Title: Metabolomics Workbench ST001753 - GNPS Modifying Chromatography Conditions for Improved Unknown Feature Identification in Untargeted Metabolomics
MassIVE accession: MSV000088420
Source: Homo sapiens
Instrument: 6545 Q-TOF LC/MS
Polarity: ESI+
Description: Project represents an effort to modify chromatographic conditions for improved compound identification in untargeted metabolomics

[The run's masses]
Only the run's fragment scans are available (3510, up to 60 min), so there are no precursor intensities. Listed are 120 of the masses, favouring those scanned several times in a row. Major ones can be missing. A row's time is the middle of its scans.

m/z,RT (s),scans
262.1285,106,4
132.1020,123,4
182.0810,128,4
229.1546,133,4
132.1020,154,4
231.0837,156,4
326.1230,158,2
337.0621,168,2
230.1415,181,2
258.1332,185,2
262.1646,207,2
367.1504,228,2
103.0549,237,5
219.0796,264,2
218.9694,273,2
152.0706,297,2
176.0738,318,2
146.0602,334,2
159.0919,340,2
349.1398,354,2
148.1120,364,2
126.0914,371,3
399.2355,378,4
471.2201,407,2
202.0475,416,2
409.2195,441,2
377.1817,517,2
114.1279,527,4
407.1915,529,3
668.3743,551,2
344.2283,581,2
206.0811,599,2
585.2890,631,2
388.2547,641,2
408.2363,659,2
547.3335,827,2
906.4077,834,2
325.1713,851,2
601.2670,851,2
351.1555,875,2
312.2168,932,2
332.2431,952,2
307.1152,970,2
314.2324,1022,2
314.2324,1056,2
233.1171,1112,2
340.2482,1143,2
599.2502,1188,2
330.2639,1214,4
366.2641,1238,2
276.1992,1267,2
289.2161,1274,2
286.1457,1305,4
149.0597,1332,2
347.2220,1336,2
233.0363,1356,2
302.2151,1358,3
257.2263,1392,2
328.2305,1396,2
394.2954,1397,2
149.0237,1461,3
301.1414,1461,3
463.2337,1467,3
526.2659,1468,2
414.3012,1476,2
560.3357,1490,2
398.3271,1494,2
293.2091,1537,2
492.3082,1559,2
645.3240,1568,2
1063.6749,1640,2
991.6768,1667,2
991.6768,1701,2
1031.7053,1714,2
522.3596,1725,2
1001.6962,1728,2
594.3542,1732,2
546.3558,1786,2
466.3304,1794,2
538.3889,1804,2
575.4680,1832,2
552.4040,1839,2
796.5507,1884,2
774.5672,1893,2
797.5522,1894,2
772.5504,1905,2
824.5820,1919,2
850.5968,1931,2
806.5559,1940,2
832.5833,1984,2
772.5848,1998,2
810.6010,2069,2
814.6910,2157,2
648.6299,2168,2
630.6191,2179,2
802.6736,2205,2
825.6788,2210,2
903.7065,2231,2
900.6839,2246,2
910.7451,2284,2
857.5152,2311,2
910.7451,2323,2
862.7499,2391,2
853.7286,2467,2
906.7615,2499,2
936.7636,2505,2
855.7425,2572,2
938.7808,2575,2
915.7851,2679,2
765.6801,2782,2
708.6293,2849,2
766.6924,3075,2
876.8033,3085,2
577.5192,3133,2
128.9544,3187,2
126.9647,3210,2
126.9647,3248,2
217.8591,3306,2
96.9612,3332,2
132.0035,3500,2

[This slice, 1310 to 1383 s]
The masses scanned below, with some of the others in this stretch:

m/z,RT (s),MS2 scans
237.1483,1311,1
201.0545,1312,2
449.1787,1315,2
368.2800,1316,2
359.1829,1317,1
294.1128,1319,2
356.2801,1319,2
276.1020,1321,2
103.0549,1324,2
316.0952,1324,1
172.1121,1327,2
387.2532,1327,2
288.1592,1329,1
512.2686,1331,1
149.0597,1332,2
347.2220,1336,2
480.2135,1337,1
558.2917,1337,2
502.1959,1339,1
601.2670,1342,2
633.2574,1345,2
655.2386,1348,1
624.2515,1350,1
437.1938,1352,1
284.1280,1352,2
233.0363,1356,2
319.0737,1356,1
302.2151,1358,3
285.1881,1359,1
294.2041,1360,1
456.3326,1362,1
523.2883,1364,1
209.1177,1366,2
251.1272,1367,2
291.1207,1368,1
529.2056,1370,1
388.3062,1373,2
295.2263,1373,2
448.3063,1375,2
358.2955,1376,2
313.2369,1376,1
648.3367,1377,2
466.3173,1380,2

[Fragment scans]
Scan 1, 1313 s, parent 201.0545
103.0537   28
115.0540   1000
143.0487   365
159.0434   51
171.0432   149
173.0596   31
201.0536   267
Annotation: Composition C12H9O3+; not identified further. Class: Benzodioxoles.

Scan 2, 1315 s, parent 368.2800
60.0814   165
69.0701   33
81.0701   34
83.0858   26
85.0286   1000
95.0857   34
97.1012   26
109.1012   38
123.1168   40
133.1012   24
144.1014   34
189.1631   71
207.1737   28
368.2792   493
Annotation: Level 3: CAR 14:2 | C21H37NO4 | [M+H]+. The chain is known only by its carbons and double bonds.

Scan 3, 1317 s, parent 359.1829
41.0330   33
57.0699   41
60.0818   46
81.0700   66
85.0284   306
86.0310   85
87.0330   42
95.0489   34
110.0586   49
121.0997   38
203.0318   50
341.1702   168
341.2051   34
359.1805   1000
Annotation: Mass differences fit H2O to 341.1702. Tentative composition C19H28NaO5+.

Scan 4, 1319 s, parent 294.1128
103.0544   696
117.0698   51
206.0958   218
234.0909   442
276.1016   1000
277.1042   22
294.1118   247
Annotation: oxaprozin, C18H15NO3, [M+H]+, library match (level 2). SMILES O=C(O)CCc1nc(-c2ccccc2)c(-c2ccccc2)o1. Belongs to Azoles.

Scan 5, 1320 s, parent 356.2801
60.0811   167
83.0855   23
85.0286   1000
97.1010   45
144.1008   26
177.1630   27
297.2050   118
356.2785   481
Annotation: CAR 13:1, C20H37NO4, [M+H]+; acylcarnitine by its class-specific fragments. Double-bond position and branching are not determined.

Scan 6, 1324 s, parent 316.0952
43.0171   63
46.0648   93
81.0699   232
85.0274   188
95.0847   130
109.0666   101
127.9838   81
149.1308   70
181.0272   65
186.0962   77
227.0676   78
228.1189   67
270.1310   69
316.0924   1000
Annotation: By mass alone: 95.0847 C7H11+, 81.0699 C6H9+, 46.0648 C2H8N+, 43.0171 C2H3O+. Formula: undetermined. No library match.

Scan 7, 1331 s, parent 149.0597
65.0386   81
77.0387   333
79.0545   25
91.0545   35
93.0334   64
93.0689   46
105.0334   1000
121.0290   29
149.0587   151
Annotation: Composition C9H9O2+; not identified further.

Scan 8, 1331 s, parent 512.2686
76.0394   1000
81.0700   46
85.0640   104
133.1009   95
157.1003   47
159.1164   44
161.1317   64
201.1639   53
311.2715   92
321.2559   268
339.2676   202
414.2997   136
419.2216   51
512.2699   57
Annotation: Likely formula C26H41NO7S ([M+H]+, ion C26H42NO7S+). Class: Steroids and steroid derivatives.
Chance of each structure:
- CC(CCC(=O)NCC(=O)O)C1CCC2C3CC=C4CC(OS(=O)(=O)O)CCC4(C)C3CCC12C as [M+H]+ (0.27)
- CC(CCC(=O)NCC(=O)O)C1CCC2C3C(O)CC4CC(OS(=O)(=O)O)CCC4(C)C3CCC12C as [M+H-H2O]+ (0.05)
- not listed (0.68)

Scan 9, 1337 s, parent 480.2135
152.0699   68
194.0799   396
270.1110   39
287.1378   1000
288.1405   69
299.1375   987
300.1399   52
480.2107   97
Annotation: Likely formula C26H29N3O6 ([M+H]+, ion C26H30N3O6+). Class: Tetrapyrroles and derivatives.
Chance of each structure for C26H29N3O6 [M+H]+:
- C=CC1=C(C)C(=Cc2[nH]c(Cc3[nH]c(C=O)c(C)c3CCC(=O)O)c(CCC(=O)O)c2C)NC1=O (0.22)
- C=CC1=C(C)C(=O)NC1=Cc1[nH]c(Cc2[nH]c(C=O)c(C)c2CCC(=O)O)c(CCC(=O)O)c1C (0.18)
- not listed (0.60)

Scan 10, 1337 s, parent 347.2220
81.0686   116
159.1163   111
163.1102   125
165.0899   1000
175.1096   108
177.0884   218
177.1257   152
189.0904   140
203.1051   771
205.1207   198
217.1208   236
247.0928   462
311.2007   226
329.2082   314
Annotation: Likely formula C21H30O4 ([M+H]+, ion C21H31O4+).
Chance of each structure for C21H30O4 [M+H]+:
- Cc1c(C)c2c(c(C)c1O)C=CC(C)(CCCC(C)CCC(=O)O)O2 (in silico) (0.13)
- not listed (0.87)

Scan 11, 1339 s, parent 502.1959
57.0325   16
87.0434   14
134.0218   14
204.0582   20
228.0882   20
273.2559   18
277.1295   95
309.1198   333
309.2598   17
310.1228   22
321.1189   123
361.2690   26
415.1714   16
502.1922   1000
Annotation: Appears at about the same time as scan 9, and the two masses fit one molecule, C26H29N3O6, as [M+H]+ there and [M+Na]+ here. So this ion is probably C26H29N3NaO6+.
Chance of each structure for C26H29N3O6 [M+Na]+:
- C=CC1=C(C)C(=Cc2[nH]c(Cc3[nH]c(C=O)c(C)c3CCC(=O)O)c(CCC(=O)O)c2C)NC1=O (0.21)
- C=CC1=C(C)C(=O)NC1=Cc1[nH]c(Cc2[nH]c(C=O)c(C)c2CCC(=O)O)c(CCC(=O)O)c1C (0.17)
- not listed (0.62)

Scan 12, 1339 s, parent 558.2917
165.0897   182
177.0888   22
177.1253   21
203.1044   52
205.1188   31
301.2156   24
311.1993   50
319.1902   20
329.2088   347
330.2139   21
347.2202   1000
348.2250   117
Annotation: Likely formula C27H40O11 ([M+NH4]+, ion C27H44NO11+).

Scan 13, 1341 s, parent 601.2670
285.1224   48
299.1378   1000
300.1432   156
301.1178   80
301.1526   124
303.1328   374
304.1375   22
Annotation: Composition C33H37N4O7+; not identified further. Class: Tetrapyrroles and derivatives.

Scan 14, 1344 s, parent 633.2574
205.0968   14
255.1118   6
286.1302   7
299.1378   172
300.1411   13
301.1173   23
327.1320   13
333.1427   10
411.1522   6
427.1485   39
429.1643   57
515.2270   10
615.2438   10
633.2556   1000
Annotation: Tentative composition C33H37N4O9+.

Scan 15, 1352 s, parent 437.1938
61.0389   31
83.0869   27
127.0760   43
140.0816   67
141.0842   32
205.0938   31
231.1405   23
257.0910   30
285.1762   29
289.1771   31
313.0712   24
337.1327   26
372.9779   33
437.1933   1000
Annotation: By mass alone: 127.0760 C7H11O2+. Formula: undetermined. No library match.

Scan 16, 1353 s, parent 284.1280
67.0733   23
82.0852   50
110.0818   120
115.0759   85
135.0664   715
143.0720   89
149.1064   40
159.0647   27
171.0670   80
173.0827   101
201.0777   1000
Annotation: Tentative composition C17H18NO3+.
Chance of each structure for C17H17NO3 [M+H]+:
- N-(5-phenoxy-2-prop-2-enoxyphenyl)acetamide, C=CCOc1ccc(Oc2ccccc2)cc1NC(C)=O (0.10)
- not listed (0.90)

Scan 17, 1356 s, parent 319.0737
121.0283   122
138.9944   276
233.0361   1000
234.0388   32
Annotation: Best structure, with high confidence: Fenofibric acid, CC(C)(Oc1ccc(C(=O)c2ccc(Cl)cc2)cc1)C(=O)O (C17H15ClO4, [M+H]+). Class: Benzene and substituted derivatives.
Chance of each structure for C17H15ClO4 [M+H]+:
- Fenofibric acid, CC(C)(Oc1ccc(C(=O)c2ccc(Cl)cc2)cc1)C(=O)O (0.97)
- not listed (0.03)

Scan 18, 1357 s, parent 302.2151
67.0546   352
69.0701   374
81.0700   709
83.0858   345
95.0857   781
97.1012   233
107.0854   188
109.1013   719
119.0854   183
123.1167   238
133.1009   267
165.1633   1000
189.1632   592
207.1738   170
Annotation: Tentative composition C16H32NO2S+.

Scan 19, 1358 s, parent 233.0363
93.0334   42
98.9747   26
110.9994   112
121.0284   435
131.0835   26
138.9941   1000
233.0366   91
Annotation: Likely formula C13H9ClO2 ([M+H]+, ion C13H10ClO2+). Class: Benzene and substituted derivatives.
Chance of each structure for C13H9ClO2 [M+H]+:
- 4-Chloro-4'-hydroxybenzophenone, O=C(c1ccc(O)cc1)c1ccc(Cl)cc1 (0.07)
- (4-chlorophenyl)-(2-hydroxyphenyl)methanone, O=C(c1ccc(Cl)cc1)c1ccccc1O (0.04)
- not listed (0.89)

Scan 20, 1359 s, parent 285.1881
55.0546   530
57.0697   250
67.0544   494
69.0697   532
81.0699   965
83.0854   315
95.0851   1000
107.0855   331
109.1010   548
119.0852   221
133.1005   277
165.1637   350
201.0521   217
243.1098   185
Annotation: Tentative composition C16H29O2S+. Another ion of the same compound would help confirm this.

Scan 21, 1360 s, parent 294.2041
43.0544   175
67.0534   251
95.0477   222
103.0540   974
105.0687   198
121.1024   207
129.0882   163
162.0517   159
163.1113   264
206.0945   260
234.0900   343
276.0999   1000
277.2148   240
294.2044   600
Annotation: By mass alone: 67.0534 C5H7+, 43.0544 C3H7+. Formula: undetermined. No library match.

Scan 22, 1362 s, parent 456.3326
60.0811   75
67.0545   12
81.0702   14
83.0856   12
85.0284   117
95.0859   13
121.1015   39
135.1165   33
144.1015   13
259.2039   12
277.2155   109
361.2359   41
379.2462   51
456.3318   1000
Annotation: [M+H]+ of CAR 18:2;O2, C25H45NO6 (rule-based lipid annotation).

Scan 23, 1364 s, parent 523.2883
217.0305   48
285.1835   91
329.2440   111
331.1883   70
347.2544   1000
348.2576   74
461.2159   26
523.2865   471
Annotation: Likely formula C26H44O9 ([M+Na]+, ion C26H44NaO9+).

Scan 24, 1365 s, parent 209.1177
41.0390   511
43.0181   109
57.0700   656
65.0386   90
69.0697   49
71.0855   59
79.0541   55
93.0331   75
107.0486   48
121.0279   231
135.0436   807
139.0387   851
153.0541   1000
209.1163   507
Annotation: Composition C12H17O3+; not identified further.

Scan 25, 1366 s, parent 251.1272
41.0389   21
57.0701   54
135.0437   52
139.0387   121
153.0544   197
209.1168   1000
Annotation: Composition C14H19O4+; not identified further.
Chance of each structure:
- CCCCCc1oc(CCC(=O)O)c(C(=O)O)c1C as [M+H-H2O]+ (0.12)
- (7-methoxy-2,2-dimethyl-3,4-dihydrochromen-6-yl) acetate, COc1cc2c(cc1OC(C)=O)CCC(C)(C)O2 as [M+H]+ (0.10)
- not listed (0.78)

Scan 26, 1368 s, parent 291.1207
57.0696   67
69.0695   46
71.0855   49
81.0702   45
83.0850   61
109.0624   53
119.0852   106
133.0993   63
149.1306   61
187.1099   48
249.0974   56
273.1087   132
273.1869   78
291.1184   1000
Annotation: Likely formula C14H20O5 ([M+Na]+, ion C14H20NaO5+).
Chance of each structure for C14H20O5 [M+Na]+:
- Integrasone, CCCCCCC1OC(=O)C2=C1C(O)C1OC1C2O (0.20)
- 5-[5-(4-carboxybutyl)furan-2-yl]pentanoic acid, O=C(O)CCCCc1ccc(CCCCC(=O)O)o1 (0.03)
- not listed (0.77)

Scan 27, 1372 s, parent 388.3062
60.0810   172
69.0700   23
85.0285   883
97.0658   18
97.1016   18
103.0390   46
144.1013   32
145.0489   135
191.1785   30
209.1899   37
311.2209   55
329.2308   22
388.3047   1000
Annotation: Lipid: CAR 14:0;O (C21H41NO5, [M+H]+). The places of the oxygens and of any double bond are not determined.

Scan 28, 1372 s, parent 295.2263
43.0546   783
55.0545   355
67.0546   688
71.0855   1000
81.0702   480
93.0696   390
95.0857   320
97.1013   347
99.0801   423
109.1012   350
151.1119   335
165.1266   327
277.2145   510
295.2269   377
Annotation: Composition C18H31O3+; not identified further.

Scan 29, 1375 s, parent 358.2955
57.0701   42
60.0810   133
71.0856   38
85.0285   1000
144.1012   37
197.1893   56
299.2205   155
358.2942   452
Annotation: Fragments are those of a acylcarnitine. Mass fits CAR 13:0, C20H39NO4, as [M+H]+. The spectrum gives chain length, not branching or attachment site.

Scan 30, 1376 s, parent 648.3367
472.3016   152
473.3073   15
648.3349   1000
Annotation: Mass differences fit C6H8O6 to 472.3016. Likely formula C32H51NO11 ([M+Na]+, ion C32H51NNaO11+). Class: Steroids and steroid derivatives.
Chance of each structure for C32H51NO11 [M+Na]+:
- Glycochenodeoxycholic acid 3-glucuronide, CC(CCC(=O)NCC(=O)O)C1CCC2C3C(O)CC4CC(OC5OC(C(=O)O)C(O)C(O)C5O)CCC4(C)C3CCC12C (0.14)
- CC(CCC(=O)NCC(=O)O)C1CCC2C3CCC4CC(OC5OC(C(=O)O)C(O)C(O)C5O)CCC4(C)C3CC(O)C12C (in silico) (0.10)
- not listed (0.76)

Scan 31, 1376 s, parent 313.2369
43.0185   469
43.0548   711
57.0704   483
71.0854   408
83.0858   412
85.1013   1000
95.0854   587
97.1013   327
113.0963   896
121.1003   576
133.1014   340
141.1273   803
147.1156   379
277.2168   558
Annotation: Composition C18H33O4+; not identified further.

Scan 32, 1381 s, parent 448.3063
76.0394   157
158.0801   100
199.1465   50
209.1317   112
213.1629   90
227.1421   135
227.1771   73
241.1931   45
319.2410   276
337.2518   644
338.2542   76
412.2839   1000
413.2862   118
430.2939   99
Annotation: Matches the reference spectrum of glycocholic acid. Formula C26H43NO6, ion [M+H-H2O]+, structure CC(CCC(=O)NCC(=O)O)C1CCC2C3C(O)CC4CC(O)CCC4(C)C3CC(O)C12C. Stereochemistry is not determined. Belongs to Steroids and steroid derivatives.

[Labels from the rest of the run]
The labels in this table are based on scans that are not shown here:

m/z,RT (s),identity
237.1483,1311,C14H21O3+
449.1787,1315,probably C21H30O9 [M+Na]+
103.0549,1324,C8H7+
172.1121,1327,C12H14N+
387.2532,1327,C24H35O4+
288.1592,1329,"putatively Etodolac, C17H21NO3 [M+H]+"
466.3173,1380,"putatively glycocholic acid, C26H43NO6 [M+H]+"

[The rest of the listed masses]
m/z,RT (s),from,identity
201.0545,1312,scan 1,C12H9O3+
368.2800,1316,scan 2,"CAR 14:2, C21H37NO4 [M+H]+"
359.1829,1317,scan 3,tentatively C19H28NaO5+
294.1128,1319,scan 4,"putatively oxaprozin, C18H15NO3 [M+H]+"
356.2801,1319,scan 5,"CAR 13:1, C20H37NO4 [M+H]+"
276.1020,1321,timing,probably [M+H-H2O]+ of the molecule that gives 294.1128 (putatively oxaprozin)
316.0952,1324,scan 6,not assigned
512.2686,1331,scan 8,probably C26H41NO7S [M+H]+
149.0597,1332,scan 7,C9H9O2+
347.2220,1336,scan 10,probably C21H30O4 [M+H]+
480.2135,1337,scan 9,probably C26H29N3O6 [M+H]+
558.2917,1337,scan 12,probably C27H40O11 [M+NH4]+
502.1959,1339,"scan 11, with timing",probably [M+Na]+ of the molecule that gives 480.2135 (C26H29N3O6)
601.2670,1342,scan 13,C33H37N4O7+
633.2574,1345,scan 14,tentatively C33H37N4O9+
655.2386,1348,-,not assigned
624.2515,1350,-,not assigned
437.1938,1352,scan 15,not assigned
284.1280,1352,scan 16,tentatively C17H18NO3+
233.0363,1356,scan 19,probably C13H9ClO2 [M+H]+
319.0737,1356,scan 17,"Fenofibric acid, C17H15ClO4 [M+H]+"
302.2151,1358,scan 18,tentatively C16H32NO2S+
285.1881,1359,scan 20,tentatively C16H29O2S+
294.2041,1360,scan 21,not assigned
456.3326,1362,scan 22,"CAR 18:2;O2, C25H45NO6 [M+H]+"
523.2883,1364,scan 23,probably C26H44O9 [M+Na]+
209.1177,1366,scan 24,C12H17O3+
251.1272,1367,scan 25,C14H19O4+
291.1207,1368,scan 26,probably C14H20O5 [M+Na]+
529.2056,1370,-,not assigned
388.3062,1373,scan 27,"CAR 14:0;O, C21H41NO5 [M+H]+"
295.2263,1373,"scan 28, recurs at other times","C18H31O3+ (perhaps background, or a peak's tail)"
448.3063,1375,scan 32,"putatively glycocholic acid, C26H43NO6 [M+H-H2O]+"
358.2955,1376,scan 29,"CAR 13:0, C20H39NO4 [M+H]+"
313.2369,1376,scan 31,C18H33O4+
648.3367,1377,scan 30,probably C32H51NO11 [M+Na]+

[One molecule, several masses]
- At 1319 s, 2 masses probably come from one molecule, putatively oxaprozin (C18H15NO3): 294.1128 [M+H]+ and 276.1020 [M+H-H2O]+.
- At 1337 s, 2 masses probably come from one molecule, C26H29N3O6: 480.2135 [M+H]+ and 502.1959 [M+Na]+.